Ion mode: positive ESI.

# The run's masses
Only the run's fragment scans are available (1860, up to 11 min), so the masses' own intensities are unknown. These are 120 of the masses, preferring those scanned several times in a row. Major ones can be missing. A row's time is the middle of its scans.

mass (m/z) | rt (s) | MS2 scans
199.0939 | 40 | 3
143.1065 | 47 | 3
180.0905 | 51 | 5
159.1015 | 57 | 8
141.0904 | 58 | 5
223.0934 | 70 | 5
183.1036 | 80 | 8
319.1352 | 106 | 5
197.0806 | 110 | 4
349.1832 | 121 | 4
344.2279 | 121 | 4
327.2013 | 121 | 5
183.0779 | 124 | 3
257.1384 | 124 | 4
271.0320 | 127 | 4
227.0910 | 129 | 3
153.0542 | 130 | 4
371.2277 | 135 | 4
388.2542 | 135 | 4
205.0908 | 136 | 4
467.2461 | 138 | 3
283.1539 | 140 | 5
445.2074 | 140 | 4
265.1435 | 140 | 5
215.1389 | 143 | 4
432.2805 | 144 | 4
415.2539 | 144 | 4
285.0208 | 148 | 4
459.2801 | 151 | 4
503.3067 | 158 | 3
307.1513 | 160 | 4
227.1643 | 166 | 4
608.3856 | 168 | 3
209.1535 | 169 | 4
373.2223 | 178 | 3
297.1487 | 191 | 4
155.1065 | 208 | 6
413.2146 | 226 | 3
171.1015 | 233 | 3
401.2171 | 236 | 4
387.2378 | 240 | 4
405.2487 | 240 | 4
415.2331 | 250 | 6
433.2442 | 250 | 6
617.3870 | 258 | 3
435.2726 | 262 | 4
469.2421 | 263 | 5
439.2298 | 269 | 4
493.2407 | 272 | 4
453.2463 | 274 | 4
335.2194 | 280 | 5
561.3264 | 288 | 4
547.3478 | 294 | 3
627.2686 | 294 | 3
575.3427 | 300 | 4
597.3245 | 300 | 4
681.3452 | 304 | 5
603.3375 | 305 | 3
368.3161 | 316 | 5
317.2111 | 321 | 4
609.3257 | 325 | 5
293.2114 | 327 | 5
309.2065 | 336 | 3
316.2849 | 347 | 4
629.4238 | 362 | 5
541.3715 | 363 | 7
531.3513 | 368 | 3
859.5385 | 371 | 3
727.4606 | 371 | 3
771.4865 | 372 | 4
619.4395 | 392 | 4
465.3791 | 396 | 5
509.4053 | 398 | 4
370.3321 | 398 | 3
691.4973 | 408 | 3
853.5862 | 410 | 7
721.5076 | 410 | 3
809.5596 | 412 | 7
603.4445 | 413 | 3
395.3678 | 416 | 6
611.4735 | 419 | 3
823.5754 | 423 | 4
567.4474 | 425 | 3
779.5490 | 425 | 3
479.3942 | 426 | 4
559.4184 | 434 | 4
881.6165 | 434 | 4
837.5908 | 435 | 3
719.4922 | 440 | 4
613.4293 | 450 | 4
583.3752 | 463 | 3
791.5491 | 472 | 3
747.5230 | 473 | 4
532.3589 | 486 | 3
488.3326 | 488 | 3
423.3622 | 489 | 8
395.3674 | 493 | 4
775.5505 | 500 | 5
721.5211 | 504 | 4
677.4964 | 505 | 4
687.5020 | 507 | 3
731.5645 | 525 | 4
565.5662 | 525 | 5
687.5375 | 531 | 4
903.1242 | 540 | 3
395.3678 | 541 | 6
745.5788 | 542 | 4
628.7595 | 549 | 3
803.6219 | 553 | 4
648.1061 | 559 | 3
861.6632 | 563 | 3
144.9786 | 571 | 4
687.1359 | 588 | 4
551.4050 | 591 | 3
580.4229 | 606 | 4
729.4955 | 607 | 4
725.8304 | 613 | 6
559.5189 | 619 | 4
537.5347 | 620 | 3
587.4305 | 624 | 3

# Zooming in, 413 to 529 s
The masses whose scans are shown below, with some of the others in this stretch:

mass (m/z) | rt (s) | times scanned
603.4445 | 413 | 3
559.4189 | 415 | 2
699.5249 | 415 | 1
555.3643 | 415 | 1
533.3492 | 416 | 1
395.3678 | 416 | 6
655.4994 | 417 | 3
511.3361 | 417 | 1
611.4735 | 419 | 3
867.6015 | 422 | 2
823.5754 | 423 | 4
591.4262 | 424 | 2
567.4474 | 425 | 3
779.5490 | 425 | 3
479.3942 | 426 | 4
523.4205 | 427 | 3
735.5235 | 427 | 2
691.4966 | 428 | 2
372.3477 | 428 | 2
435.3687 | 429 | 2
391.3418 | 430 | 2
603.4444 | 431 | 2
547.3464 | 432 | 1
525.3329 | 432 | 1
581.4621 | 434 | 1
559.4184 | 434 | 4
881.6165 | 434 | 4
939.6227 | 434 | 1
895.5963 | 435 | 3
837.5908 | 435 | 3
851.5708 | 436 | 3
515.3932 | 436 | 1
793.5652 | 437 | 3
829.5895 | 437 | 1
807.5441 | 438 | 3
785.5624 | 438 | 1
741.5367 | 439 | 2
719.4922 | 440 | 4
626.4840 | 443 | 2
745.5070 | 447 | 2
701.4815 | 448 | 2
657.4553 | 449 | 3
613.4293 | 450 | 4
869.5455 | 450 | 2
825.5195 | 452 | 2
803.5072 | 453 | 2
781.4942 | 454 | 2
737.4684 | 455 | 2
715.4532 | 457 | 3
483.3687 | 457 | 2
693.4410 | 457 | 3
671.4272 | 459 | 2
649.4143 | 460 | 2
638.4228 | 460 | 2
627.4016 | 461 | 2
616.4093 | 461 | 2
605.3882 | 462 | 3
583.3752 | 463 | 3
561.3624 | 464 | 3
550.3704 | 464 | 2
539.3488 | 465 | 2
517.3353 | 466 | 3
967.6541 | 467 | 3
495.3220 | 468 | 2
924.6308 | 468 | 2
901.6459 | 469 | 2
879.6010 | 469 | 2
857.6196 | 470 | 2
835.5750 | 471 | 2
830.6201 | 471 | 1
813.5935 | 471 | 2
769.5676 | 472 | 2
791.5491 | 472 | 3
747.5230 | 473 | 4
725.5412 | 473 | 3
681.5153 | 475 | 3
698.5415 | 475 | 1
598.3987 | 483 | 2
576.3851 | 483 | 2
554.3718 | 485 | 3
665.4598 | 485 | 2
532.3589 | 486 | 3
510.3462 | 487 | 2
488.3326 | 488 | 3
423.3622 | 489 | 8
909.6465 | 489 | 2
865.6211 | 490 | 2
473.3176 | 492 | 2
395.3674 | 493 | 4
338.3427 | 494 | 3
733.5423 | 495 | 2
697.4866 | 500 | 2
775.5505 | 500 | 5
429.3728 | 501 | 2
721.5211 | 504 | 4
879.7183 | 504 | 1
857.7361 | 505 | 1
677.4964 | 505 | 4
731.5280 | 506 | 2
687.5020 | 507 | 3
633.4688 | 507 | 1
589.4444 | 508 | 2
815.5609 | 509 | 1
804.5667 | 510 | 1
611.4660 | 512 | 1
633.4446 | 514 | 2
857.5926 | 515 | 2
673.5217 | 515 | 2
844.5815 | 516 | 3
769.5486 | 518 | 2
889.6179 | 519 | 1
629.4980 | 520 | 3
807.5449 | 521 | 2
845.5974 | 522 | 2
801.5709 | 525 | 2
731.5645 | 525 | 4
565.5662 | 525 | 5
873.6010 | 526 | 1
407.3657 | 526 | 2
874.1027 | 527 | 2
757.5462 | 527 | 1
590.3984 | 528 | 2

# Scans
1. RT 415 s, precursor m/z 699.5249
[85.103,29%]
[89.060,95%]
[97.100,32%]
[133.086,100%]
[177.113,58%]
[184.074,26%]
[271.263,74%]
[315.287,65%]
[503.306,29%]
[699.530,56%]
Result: Small ions: 133.086 C6H13O3+, 89.060 C4H9O2+. Often a marker: 133.086 (polyethylene glycol unit), 89.060 (polyethylene glycol unit); isomers are possible.

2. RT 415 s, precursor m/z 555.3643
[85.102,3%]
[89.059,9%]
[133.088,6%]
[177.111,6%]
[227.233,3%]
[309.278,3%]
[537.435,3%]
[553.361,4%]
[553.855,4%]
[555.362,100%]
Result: Small ions: 89.059 C4H9O2+. Often a marker: 89.059 (polyethylene glycol unit); isomers are possible.

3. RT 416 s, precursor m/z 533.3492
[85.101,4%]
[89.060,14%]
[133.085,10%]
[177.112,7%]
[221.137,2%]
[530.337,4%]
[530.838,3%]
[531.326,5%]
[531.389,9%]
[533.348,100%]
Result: Small ions: 89.060 C4H9O2+, 85.101 C6H13+. Often a marker: 89.060 (polyethylene glycol unit); isomers are possible.

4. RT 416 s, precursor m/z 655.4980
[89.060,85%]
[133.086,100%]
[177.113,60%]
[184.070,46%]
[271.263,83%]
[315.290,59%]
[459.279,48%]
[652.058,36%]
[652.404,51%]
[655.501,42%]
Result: Small ions: 133.086 C6H13O3+, 89.060 C4H9O2+. Often a marker: 133.086 (polyethylene glycol unit), 89.060 (polyethylene glycol unit); isomers are possible.

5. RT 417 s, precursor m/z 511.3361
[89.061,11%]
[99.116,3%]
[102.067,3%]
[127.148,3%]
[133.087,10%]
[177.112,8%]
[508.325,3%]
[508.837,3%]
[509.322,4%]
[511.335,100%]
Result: Small ions: 127.148 C9H19+.

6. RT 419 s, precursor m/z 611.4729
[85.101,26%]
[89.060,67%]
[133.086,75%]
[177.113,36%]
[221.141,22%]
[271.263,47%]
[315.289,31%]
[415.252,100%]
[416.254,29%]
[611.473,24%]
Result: Ion C32H67O10+, likely [M+H]+ of C32H66O10; structure open.
Possible structures for C32H66O10 [M+H]+ (probability):
CCCCCCCCCCCCCCOCCOCCOCCOCCOCCOCCOCCOCCOCCO: 21%
none of these: 79%
Assigned peaks:
85.101 C6H13+
89.060 C4H9O2+
133.086 C6H13O3+
271.263 C17H35O2+
315.289 C19H39O3+
415.252 C18H39O10+ (loss of C14H28)
611.473 C32H67O10+ precursor

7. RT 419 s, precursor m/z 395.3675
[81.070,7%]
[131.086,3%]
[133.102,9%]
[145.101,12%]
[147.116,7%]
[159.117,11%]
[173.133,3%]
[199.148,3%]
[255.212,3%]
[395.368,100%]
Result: Tentative composition C29H47+. Class: Steroids and steroid derivatives.
Possible structures (probability):
Ikshusterol, CCC(CCC(C)C1CCC2C3C(O)C=C4CC(O)CCC4(C)C3CCC12C)C(C)C as [M+H-2H2O]+: 19%
Stigmast-4-ene-3,6-diol, CCC(CCC(C)C1CCC2C3CC(O)C4=CC(O)CCC4(C)C3CCC12C)C(C)C as [M+H-2H2O]+: 4%
CCC(CCC(C)C1CCC2C3C=CC4=CC=CCC4(C)C3CCC12C)C(C)C as [M+H]+: 4%
none of these: 73%
Assigned peaks:
81.070 C6H9+
131.086 C10H11+
145.101 C11H13+
147.116 C11H15+
159.117 C12H15+
199.148 C15H19+ (loss of C14H28)
395.368 C29H47+ precursor

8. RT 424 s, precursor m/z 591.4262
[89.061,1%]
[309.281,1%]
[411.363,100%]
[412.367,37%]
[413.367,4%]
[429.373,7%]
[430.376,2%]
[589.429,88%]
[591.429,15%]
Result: Ion C35H59O7+, likely [M+H]+ of C35H58O7; structure open.

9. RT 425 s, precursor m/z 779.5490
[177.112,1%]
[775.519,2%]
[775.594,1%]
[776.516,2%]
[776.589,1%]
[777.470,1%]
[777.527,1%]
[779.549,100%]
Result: Tentative composition C39H80NaO13+. Another ion of the same compound would help confirm this.

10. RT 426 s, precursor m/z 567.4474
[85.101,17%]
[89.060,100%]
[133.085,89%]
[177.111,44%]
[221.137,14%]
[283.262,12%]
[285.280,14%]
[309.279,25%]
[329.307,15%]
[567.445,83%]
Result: Ion C30H63O9+, likely [M+H]+ of C30H62O9; structure open. A better scan would help confirm this.
Possible structures for C30H62O9 [M+H]+ (probability):
CCCCCCCCCCCCCCOCCOCCOCCOCCOCCOCCOCCOCCO: 32%
none of these: 68%
Assigned peaks:
85.101 C6H13+
89.060 C4H9O2+
177.111 C8H17O4+
221.137 C10H21O5+
283.262 C18H35O2+
309.279 C20H37O2+
567.445 C30H63O9+ precursor

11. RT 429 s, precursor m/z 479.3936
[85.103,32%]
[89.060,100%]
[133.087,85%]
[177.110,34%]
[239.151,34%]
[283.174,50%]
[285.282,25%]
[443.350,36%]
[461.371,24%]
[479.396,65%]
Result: Tentative composition C26H55O7+. A better scan would help confirm this.

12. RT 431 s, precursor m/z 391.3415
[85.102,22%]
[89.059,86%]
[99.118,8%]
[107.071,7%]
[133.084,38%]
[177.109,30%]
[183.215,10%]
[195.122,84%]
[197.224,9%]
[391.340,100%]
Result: Ion C22H47O5+, likely [M+H]+ of C22H46O5; structure open. A better scan would help confirm this.
Possible structures for C22H46O5 [M+H]+ (probability):
2-[2-[2-(2-tetradecoxyethoxy)ethoxy]ethoxy]ethanol, CCCCCCCCCCCCCCOCCOCCOCCOCCO: 27%
2-[2-[2-(2-tetradecan-6-yloxyethoxy)ethoxy]ethoxy]ethanol, CCCCCCCCC(CCCCC)OCCOCCOCCOCCO: 5%
1-[2-[2-[2-(2-hexoxyethoxy)ethoxy]ethoxy]ethoxy]octane, CCCCCCCCOCCOCCOCCOCCOCCCCCC: 5%
1-[2-[2-[2-(2-heptoxyethoxy)ethoxy]ethoxy]ethoxy]heptane, CCCCCCCOCCOCCOCCOCCOCCCCCCC: 4%
2-[2-[2-(2-tetradecan-4-yloxyethoxy)ethoxy]ethoxy]ethanol, CCCCCCCCCCC(CCC)OCCOCCOCCOCCO: 3%
none of these: 56%
Assigned peaks:
85.102 C6H13+
195.122 C8H19O5+ (loss of C14H28)
391.340 C22H47O5+ precursor

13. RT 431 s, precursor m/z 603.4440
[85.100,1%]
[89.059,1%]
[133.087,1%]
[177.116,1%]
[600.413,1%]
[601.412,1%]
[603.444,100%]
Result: Tentative composition C31H64NaO9+. Another ion of the same compound would help confirm this.

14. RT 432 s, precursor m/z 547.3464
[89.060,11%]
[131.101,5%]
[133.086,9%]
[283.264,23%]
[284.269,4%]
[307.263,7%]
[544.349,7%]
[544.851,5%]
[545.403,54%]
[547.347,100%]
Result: Small ions: 133.086 C6H13O3+. Often a marker: 133.086 (polyethylene glycol unit); isomers are possible.

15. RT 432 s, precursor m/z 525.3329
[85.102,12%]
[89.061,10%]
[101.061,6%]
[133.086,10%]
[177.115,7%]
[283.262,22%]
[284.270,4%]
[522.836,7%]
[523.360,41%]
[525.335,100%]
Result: Small ions: 133.086 C6H13O3+. Often a marker: 133.086 (polyethylene glycol unit); isomers are possible.

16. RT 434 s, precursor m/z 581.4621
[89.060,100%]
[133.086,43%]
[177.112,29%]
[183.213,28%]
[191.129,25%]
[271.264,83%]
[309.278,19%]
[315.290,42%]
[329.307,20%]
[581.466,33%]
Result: [M+H]+ of C31H64O9; a weak lead is CCCCCCCCCCCCOCC(C)OCC(C)OCC(C)OCCOCCOCCOCCOCCO or something close to it. Class: Organooxygen compounds.
Assigned peaks:
271.264 C17H35O2+
309.278 C20H37O2+
315.290 C19H39O3+
581.466 C31H65O9+ precursor

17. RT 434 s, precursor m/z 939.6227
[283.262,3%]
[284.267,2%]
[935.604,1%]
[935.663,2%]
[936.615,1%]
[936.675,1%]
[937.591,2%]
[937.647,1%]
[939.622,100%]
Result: Tentative composition C46H92NaO17+. A better scan would help confirm this.

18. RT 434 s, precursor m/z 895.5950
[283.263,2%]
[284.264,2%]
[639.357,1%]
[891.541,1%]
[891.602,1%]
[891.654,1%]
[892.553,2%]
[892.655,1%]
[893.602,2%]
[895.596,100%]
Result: Tentative composition C44H88NaO16+. Another ion of the same compound would help confirm this.

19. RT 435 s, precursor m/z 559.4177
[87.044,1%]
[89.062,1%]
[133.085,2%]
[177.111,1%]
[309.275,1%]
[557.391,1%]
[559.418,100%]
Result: Ion C29H60NaO8+, likely [M+Na]+ of C29H60O8; structure open. A better scan would help confirm this.
Possible structures for C29H60O8 [M+Na]+ (probability):
CCCCCCCCCCCCCCCOCCOCCOCCOCCOCCOCCOCCO: 8%
CCCCCCCCCCCCOCCOCCOCCOCCOCCCCCOCCOCCO: 6%
none of these: 86%
Assigned peaks:
87.044 C4H7O2+
309.275 C18H38NaO2+
559.418 C29H60NaO8+ precursor

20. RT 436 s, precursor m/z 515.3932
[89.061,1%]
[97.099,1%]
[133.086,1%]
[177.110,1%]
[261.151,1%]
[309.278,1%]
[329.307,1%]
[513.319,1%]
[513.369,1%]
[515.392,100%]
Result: Tentative composition C27H56NaO7+. A better scan would help confirm this.

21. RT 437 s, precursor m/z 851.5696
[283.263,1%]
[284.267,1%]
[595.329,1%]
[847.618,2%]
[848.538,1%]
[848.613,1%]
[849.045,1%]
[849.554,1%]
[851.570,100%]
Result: Tentative composition C42H84NaO15+. Another ion of the same compound would help confirm this.

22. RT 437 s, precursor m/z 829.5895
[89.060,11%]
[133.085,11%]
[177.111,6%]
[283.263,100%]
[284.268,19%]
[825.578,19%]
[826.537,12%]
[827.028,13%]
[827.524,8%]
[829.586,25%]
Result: Tentative composition C42H85O15+. Another ion of the same compound would help confirm this.
Assigned peaks:
89.060 C4H9O2+
133.085 C6H13O3+
177.111 C8H17O4+
283.263 C18H35O2+
829.586 C42H85O15+ precursor

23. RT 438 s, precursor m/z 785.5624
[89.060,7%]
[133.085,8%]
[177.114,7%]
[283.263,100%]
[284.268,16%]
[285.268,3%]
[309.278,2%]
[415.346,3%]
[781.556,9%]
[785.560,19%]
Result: [M+H]+ of C40H80O14; a weak lead is CCCCCCCCCCCCCCCC(=O)OCCOCCOCCOCCOCCOCCOCCOCCOCCOCCOCCOCCO or something close to it.
Assigned peaks:
89.060 C4H9O2+
133.085 C6H13O3+
283.263 C18H35O2+
785.560 C40H81O14+ precursor

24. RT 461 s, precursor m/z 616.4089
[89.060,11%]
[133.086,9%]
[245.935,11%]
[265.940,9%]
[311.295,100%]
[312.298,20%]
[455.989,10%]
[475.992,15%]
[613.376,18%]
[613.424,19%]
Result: Small ions: 133.086 C6H13O3+, 89.060 C4H9O2+.

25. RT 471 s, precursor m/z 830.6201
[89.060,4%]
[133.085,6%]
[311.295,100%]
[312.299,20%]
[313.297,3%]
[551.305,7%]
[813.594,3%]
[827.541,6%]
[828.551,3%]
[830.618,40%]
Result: Likely CCCCCCCCCCCCCCCCCC(=O)OCCOCCOCCOCCOCCOCCOCCOCCOCCOCCOCCOCCO or a close isomer (C42H84O14, [M+NH4]+).
Assigned peaks:
133.085 C6H13O3+
311.295 C20H39O2+
830.618 C42H88NO14+ precursor

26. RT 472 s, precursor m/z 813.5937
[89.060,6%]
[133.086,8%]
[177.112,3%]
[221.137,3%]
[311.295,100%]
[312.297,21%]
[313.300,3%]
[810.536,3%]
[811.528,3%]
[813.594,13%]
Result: Comes out with scan 25, and together they fit one molecule, C42H84O14, as [M+NH4]+ there and [M+H]+ here. [M+H]+ of C42H84O14; a weak lead is CCCCCCCCCCCCCCCCCC(=O)OCCOCCOCCOCCOCCOCCOCCOCCOCCOCCOCCOCCO or something close to it. Class: Fatty Acyls.
Assigned peaks:
89.060 C4H9O2+
133.086 C6H13O3+
311.295 C20H39O2+
813.594 C42H85O14+ precursor

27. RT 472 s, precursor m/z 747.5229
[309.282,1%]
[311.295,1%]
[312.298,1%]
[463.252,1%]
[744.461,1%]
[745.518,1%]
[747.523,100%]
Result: Tentative composition C38H76NaO12+. A better scan would help confirm this.

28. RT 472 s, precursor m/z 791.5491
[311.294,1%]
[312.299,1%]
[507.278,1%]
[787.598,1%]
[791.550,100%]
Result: Ion C40H80NaO13+, likely [M+Na]+ of C40H80O13; structure open. Another ion of the same compound would help confirm this.
Assigned peaks:
311.294 C20H39O2+
507.278 C22H44NaO11+
791.550 C40H80NaO13+ precursor

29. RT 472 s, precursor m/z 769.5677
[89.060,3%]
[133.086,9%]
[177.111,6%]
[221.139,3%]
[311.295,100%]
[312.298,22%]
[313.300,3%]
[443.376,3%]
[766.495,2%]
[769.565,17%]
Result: Elutes with scan 28, and the two masses fit one molecule, C40H80O13, as [M+Na]+ there and [M+H]+ here. [M+H]+ of C40H80O13; a weak lead is CCCCCCCCCCCCCCCCCC(=O)OCCOCCOCCOCCOCCOCCOCCOCCOCCOCCOCCO or something close to it.
Assigned peaks:
133.086 C6H13O3+
177.111 C8H17O4+
311.295 C20H39O2+
769.565 C40H81O13+ precursor

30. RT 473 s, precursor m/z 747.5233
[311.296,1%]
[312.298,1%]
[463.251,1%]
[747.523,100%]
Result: Tentative composition C38H76NaO12+. A better scan would help confirm this.

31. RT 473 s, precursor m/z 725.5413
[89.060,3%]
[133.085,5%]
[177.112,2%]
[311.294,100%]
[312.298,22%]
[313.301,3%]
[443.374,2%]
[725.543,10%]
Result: [M+H]+ of C38H76O12; a weak lead is CCCCCCCCCCCCCCCCCC(=O)OCCOCCOCCOCCOCCOCCOCCOCCOCCOCCO or something close to it.
Assigned peaks:
133.085 C6H13O3+
311.294 C20H39O2+
725.543 C38H77O12+ precursor

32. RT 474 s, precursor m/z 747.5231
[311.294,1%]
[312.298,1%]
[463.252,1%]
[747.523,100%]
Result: Comes out with scan 31, and together they fit one molecule, C38H76O12, as [M+H]+ there and [M+Na]+ here. The ion is then C38H76NaO12+.
Assigned peaks:
311.294 C20H39O2+
463.252 C20H40NaO10+
747.523 C38H76NaO12+ precursor

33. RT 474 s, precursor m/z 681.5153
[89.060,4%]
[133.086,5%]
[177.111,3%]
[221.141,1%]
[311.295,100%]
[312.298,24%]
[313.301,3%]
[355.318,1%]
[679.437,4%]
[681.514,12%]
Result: [M+H]+ of C36H72O11; a weak lead is CCCCCCCCCCCCCCCCCC(=O)OCCOCCOCCOCCOCCOCCOCCOCCOCCO or something close to it. Class: Fatty Acyls.
Assigned peaks:
133.086 C6H13O3+
311.295 C20H39O2+
681.514 C36H73O11+ precursor

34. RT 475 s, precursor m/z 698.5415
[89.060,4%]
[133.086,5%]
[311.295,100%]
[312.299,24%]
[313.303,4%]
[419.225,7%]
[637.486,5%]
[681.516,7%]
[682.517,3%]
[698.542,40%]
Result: Comes out with scan 33, and the two masses fit one molecule, C36H72O11, as [M+H]+ there and [M+NH4]+ here. Likely CCCCCCCCCCCCCCCCCC(=O)OCCOCCOCCOCCOCCOCCOCCOCCOCCO or a close isomer (C36H72O11, [M+NH4]+). Class: Fatty Acyls.
Assigned peaks:
133.086 C6H13O3+
311.295 C20H39O2+
637.486 C34H69O10+ (loss of C2H7NO)
681.516 C36H73O11+ (loss of NH3)
698.542 C36H76NO11+ precursor

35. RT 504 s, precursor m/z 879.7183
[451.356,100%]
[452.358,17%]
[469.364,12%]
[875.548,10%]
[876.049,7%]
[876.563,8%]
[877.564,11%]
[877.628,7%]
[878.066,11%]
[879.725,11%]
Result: Tentative composition C58H96NaO4+. A better scan would help confirm this.
Assigned peaks:
469.364 C29H50NaO3+
879.725 C58H96NaO4+ precursor

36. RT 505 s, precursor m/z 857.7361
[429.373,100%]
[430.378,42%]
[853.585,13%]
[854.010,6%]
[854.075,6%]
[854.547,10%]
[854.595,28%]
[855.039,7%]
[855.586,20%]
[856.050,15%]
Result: Tentative composition C58H97O4+. A better scan would help confirm this.

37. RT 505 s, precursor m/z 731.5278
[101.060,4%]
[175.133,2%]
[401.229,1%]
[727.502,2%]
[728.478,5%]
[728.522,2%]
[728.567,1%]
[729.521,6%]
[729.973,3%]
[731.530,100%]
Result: Small ions: 101.060 C5H9O2+.

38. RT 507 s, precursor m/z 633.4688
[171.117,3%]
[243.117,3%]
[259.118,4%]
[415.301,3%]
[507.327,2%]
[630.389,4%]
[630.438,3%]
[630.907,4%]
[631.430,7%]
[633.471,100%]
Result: Tentative composition C38H65O7+. A better scan would help confirm this.

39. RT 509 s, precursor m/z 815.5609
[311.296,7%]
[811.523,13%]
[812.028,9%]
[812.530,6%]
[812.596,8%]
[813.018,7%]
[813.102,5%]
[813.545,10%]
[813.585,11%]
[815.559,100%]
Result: Tentative composition C42H82NNaO10P+. The selected precursor is its M+1 isotope peak.

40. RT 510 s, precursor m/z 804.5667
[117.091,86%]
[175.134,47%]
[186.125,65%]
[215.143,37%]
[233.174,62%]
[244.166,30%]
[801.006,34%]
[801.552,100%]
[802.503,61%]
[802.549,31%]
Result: Small ions: 117.091 C6H13O2+.

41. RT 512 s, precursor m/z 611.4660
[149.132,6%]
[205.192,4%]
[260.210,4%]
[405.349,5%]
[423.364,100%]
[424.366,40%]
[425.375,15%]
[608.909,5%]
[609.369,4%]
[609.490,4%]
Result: Ion C39H63O5+, likely [M+H]+ of C39H62O5; structure open. Class: Prenol lipids. A better scan would help confirm this.
Assigned peaks:
149.132 C11H17+
405.349 C30H45+
423.364 C30H47O+ (loss of C9H16O4)

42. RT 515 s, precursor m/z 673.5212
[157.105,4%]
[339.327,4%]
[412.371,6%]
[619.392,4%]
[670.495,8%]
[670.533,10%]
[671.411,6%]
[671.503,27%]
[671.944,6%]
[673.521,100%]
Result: Unknown.

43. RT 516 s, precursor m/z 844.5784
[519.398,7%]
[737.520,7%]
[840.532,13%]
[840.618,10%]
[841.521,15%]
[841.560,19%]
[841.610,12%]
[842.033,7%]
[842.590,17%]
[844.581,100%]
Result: Tentative composition C47H84NNaO8P+. Another ion of the same compound would help confirm this.

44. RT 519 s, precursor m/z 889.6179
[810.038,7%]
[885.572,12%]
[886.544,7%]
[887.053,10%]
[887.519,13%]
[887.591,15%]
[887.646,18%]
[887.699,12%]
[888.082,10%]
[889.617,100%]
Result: Tentative composition C46H90NaO14+. A better scan would help confirm this.

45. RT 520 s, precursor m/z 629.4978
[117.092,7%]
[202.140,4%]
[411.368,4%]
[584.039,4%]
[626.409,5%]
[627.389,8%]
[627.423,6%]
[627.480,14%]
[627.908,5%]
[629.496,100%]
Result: No confident match or formula.

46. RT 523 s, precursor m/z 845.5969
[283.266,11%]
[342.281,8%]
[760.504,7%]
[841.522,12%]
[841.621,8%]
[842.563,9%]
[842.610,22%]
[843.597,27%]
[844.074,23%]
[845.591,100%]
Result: Tentative composition C44H86NaO13+. A better scan would help confirm this.

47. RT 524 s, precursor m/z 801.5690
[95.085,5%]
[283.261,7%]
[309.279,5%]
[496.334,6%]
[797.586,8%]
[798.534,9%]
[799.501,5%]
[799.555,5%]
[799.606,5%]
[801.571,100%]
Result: Tentative composition C42H82NaO12+. A better scan would help confirm this.

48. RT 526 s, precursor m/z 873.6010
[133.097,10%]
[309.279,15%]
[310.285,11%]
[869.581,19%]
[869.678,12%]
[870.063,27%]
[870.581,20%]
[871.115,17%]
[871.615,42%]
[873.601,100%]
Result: Small ions: 133.097 C5H13N2O2+.

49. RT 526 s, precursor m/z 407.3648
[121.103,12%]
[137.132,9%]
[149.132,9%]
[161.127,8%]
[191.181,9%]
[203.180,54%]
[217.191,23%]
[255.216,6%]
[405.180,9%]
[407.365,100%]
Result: Tentative composition C30H47+. A better scan would help confirm this.

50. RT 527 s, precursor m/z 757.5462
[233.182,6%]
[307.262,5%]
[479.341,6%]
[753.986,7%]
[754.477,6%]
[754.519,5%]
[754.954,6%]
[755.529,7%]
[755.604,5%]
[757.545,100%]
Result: Tentative composition C40H78NaO11+. Another ion of the same compound would help confirm this.

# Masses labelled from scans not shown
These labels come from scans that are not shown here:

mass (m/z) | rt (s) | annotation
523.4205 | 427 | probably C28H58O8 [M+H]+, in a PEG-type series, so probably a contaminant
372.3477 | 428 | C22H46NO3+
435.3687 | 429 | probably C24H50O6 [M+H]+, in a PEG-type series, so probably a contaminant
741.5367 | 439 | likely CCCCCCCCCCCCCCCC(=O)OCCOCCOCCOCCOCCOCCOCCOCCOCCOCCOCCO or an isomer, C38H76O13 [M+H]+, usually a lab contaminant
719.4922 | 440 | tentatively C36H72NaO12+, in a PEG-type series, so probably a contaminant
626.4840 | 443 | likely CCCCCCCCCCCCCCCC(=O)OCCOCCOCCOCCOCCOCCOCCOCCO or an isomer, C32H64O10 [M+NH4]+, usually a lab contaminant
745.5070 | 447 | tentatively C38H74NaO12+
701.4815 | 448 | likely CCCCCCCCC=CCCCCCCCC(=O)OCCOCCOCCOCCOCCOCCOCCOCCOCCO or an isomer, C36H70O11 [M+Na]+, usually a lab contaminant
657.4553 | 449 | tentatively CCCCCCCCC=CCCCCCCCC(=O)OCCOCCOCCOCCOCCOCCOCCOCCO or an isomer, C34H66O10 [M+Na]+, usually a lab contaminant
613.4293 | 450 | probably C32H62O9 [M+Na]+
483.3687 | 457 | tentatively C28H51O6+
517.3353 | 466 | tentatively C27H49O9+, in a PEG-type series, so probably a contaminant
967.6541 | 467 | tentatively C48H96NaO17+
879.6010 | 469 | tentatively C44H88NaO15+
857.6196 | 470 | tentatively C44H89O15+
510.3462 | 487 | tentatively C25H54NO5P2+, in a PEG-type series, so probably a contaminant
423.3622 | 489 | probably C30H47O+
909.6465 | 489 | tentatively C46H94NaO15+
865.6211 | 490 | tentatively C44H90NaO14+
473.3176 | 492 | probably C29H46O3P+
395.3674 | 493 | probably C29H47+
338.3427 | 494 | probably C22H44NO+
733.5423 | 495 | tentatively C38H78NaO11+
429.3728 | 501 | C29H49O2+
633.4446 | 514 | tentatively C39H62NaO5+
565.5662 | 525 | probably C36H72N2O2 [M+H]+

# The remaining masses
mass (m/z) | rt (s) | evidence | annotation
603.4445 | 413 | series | likely an ethoxylated polymer, one of a series 44.026 Da apart in neutral mass
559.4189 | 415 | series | likely an ethoxylated polymer, one of a series 44.026 Da apart in neutral mass
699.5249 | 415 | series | likely an ethoxylated polymer, one of a series 44.026 Da apart in neutral mass
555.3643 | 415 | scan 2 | unassigned
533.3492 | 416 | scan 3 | unassigned
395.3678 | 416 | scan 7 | tentatively C29H47+
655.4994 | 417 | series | likely an ethoxylated polymer, one of a series 44.026 Da apart in neutral mass
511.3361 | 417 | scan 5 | unassigned
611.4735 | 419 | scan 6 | probably C32H66O10 [M+H]+, in a PEG-type series, so probably a contaminant
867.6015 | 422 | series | likely an ethoxylated polymer, one of a series 44.026 Da apart in neutral mass
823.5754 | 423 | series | likely an ethoxylated polymer, one of a series 44.026 Da apart in neutral mass
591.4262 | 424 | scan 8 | probably C35H58O7 [M+H]+
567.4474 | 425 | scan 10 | probably C30H62O9 [M+H]+, in a PEG-type series, so probably a contaminant
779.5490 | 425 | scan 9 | tentatively C39H80NaO13+, in a PEG-type series, so probably a contaminant
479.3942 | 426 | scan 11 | tentatively C26H55O7+, in a PEG-type series, so probably a contaminant
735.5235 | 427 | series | likely an ethoxylated polymer, one of a series 44.026 Da apart in neutral mass
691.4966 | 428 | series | likely an ethoxylated polymer, one of a series 44.026 Da apart in neutral mass
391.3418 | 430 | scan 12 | probably C22H46O5 [M+H]+, in a PEG-type series, so probably a contaminant
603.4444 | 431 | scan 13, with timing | probably [M+Na]+ of the molecule that gives 581.4621 (C31H64O9), usually a lab contaminant
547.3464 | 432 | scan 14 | unassigned
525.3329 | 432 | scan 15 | unassigned
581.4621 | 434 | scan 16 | tentatively CCCCCCCCCCCCOCC(C)OCC(C)OCC(C)OCCOCCOCCOCCOCCO or an isomer, C31H64O9 [M+H]+, usually a lab contaminant
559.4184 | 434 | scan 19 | probably C29H60O8 [M+Na]+, in a PEG-type series, so probably a contaminant
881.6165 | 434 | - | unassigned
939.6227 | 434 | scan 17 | tentatively C46H92NaO17+, in a PEG-type series, so probably a contaminant
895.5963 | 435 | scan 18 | tentatively C44H88NaO16+, in a PEG-type series, so probably a contaminant
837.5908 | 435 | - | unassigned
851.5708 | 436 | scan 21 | tentatively C42H84NaO15+, in a PEG-type series, so probably a contaminant
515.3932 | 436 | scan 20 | tentatively C27H56NaO7+, in a PEG-type series, so probably a contaminant
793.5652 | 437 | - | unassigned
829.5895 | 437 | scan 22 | tentatively C42H85O15+
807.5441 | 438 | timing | probably [M+Na]+ of the molecule that gives 785.5624 (C40H80O14), usually a lab contaminant
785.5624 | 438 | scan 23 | tentatively CCCCCCCCCCCCCCCC(=O)OCCOCCOCCOCCOCCOCCOCCOCCOCCOCCOCCOCCO or an isomer, C40H80O14 [M+H]+, usually a lab contaminant
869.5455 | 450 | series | likely an ethoxylated polymer, one of a series 44.026 Da apart in neutral mass
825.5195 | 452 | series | likely an ethoxylated polymer, one of a series 44.026 Da apart in neutral mass
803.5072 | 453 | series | likely an ethoxylated polymer, one of a series 44.026 Da apart in neutral mass
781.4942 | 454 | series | likely an ethoxylated polymer, one of a series 44.026 Da apart in neutral mass
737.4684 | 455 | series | likely an ethoxylated polymer, one of a series 44.026 Da apart in neutral mass
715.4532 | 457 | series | likely an ethoxylated polymer, one of a series 44.026 Da apart in neutral mass
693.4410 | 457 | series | likely an ethoxylated polymer, one of a series 44.026 Da apart in neutral mass
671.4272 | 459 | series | likely an ethoxylated polymer, one of a series 44.026 Da apart in neutral mass
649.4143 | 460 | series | likely an ethoxylated polymer, one of a series 44.026 Da apart in neutral mass
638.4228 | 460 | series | likely an ethoxylated polymer, one of a series 44.026 Da apart in neutral mass
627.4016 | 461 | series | likely an ethoxylated polymer, one of a series 44.026 Da apart in neutral mass
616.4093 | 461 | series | likely an ethoxylated polymer, one of a series 44.026 Da apart in neutral mass
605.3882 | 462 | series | likely an ethoxylated polymer, one of a series 44.026 Da apart in neutral mass
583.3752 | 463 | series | likely an ethoxylated polymer, one of a series 44.026 Da apart in neutral mass
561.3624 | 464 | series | likely an ethoxylated polymer, one of a series 44.026 Da apart in neutral mass
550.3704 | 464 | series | likely an ethoxylated polymer, one of a series 44.026 Da apart in neutral mass
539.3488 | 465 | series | likely an ethoxylated polymer, one of a series 44.026 Da apart in neutral mass
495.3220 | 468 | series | likely an ethoxylated polymer, one of a series 44.026 Da apart in neutral mass
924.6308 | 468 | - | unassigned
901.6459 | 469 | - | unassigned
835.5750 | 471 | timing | probably [M+Na]+ of the molecule that gives 830.6201 (C42H84O14), usually a lab contaminant
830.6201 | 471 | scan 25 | likely CCCCCCCCCCCCCCCCCC(=O)OCCOCCOCCOCCOCCOCCOCCOCCOCCOCCOCCOCCO or an isomer, C42H84O14 [M+NH4]+, usually a lab contaminant
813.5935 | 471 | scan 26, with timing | probably [M+H]+ of the molecule that gives 830.6201 (C42H84O14), usually a lab contaminant
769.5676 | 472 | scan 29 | tentatively CCCCCCCCCCCCCCCCCC(=O)OCCOCCOCCOCCOCCOCCOCCOCCOCCOCCOCCO or an isomer, C40H80O13 [M+H]+, usually a lab contaminant
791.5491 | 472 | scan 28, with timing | probably [M+Na]+ of the molecule that gives 769.5676 (C40H80O13), usually a lab contaminant
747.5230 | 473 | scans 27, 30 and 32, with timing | probably [M+Na]+ of the molecule that gives 725.5412 (C38H76O12), usually a lab contaminant
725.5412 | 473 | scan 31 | tentatively CCCCCCCCCCCCCCCCCC(=O)OCCOCCOCCOCCOCCOCCOCCOCCOCCOCCO or an isomer, C38H76O12 [M+H]+, usually a lab contaminant
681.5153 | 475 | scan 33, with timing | probably [M+H]+ of the molecule that gives 698.5415 (C36H72O11), usually a lab contaminant
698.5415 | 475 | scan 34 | likely CCCCCCCCCCCCCCCCCC(=O)OCCOCCOCCOCCOCCOCCOCCOCCOCCO or an isomer, C36H72O11 [M+NH4]+, usually a lab contaminant
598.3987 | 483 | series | likely an ethoxylated polymer, one of a series 44.026 Da apart in neutral mass
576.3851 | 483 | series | likely an ethoxylated polymer, one of a series 44.026 Da apart in neutral mass
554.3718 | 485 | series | likely an ethoxylated polymer, one of a series 44.026 Da apart in neutral mass
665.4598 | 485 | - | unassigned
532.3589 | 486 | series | likely an ethoxylated polymer, one of a series 44.026 Da apart in neutral mass
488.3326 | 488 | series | likely an ethoxylated polymer, one of a series 44.026 Da apart in neutral mass
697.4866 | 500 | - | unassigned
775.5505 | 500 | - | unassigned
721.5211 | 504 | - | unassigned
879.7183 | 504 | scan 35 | tentatively C58H96NaO4+
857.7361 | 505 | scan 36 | tentatively C58H97O4+
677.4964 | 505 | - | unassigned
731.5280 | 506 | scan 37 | unassigned
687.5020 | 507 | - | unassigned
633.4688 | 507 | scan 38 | tentatively C38H65O7+
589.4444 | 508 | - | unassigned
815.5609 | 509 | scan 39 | perhaps an isotope peak of C42H82NNaO10P+
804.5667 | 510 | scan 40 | unassigned
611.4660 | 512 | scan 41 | probably C39H62O5 [M+H]+
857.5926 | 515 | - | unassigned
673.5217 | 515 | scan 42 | unassigned
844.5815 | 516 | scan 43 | tentatively C47H84NNaO8P+
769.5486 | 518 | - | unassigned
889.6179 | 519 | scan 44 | tentatively C46H90NaO14+
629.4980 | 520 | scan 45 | unassigned
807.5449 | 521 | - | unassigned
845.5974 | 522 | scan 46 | tentatively C44H86NaO13+
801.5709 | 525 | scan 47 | tentatively C42H82NaO12+
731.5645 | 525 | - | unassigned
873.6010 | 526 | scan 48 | unassigned
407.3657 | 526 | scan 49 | tentatively C30H47+
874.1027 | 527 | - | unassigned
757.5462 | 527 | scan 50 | tentatively C40H78NaO11+
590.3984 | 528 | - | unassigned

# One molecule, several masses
- At 434 s, 2 masses probably come from one molecule, tentatively CCCCCCCCCCCCOCC(C)OCC(C)OCC(C)OCCOCCOCCOCCOCCO or an isomer (C31H64O9), usually a lab contaminant: 581.4621 [M+H]+ and 603.4444 [M+Na]+.
- At 438 s, 2 masses probably come from one molecule, tentatively CCCCCCCCCCCCCCCC(=O)OCCOCCOCCOCCOCCOCCOCCOCCOCCOCCOCCOCCO or an isomer (C40H80O14), usually a lab contaminant: 785.5624 [M+H]+ and 807.5441 [M+Na]+.
- At 471 s, 3 masses probably come from one molecule, likely CCCCCCCCCCCCCCCCCC(=O)OCCOCCOCCOCCOCCOCCOCCOCCOCCOCCOCCOCCO or an isomer (C42H84O14), usually a lab contaminant: 830.6201 [M+NH4]+, 813.5935 [M+H]+ and 835.5750 [M+Na]+.
- At 472 s, 2 masses probably come from one molecule, tentatively CCCCCCCCCCCCCCCCCC(=O)OCCOCCOCCOCCOCCOCCOCCOCCOCCOCCOCCO or an isomer (C40H80O13), usually a lab contaminant: 769.5676 [M+H]+ and 791.5491 [M+Na]+.
- At 473 s, 2 masses probably come from one molecule, tentatively CCCCCCCCCCCCCCCCCC(=O)OCCOCCOCCOCCOCCOCCOCCOCCOCCOCCO or an isomer (C38H76O12), usually a lab contaminant: 725.5412 [M+H]+ and 747.5230 [M+Na]+.
- At 475 s, 2 masses probably come from one molecule, likely CCCCCCCCCCCCCCCCCC(=O)OCCOCCOCCOCCOCCOCCOCCOCCOCCO or an isomer (C36H72O11), usually a lab contaminant: 698.5415 [M+NH4]+ and 681.5153 [M+H]+.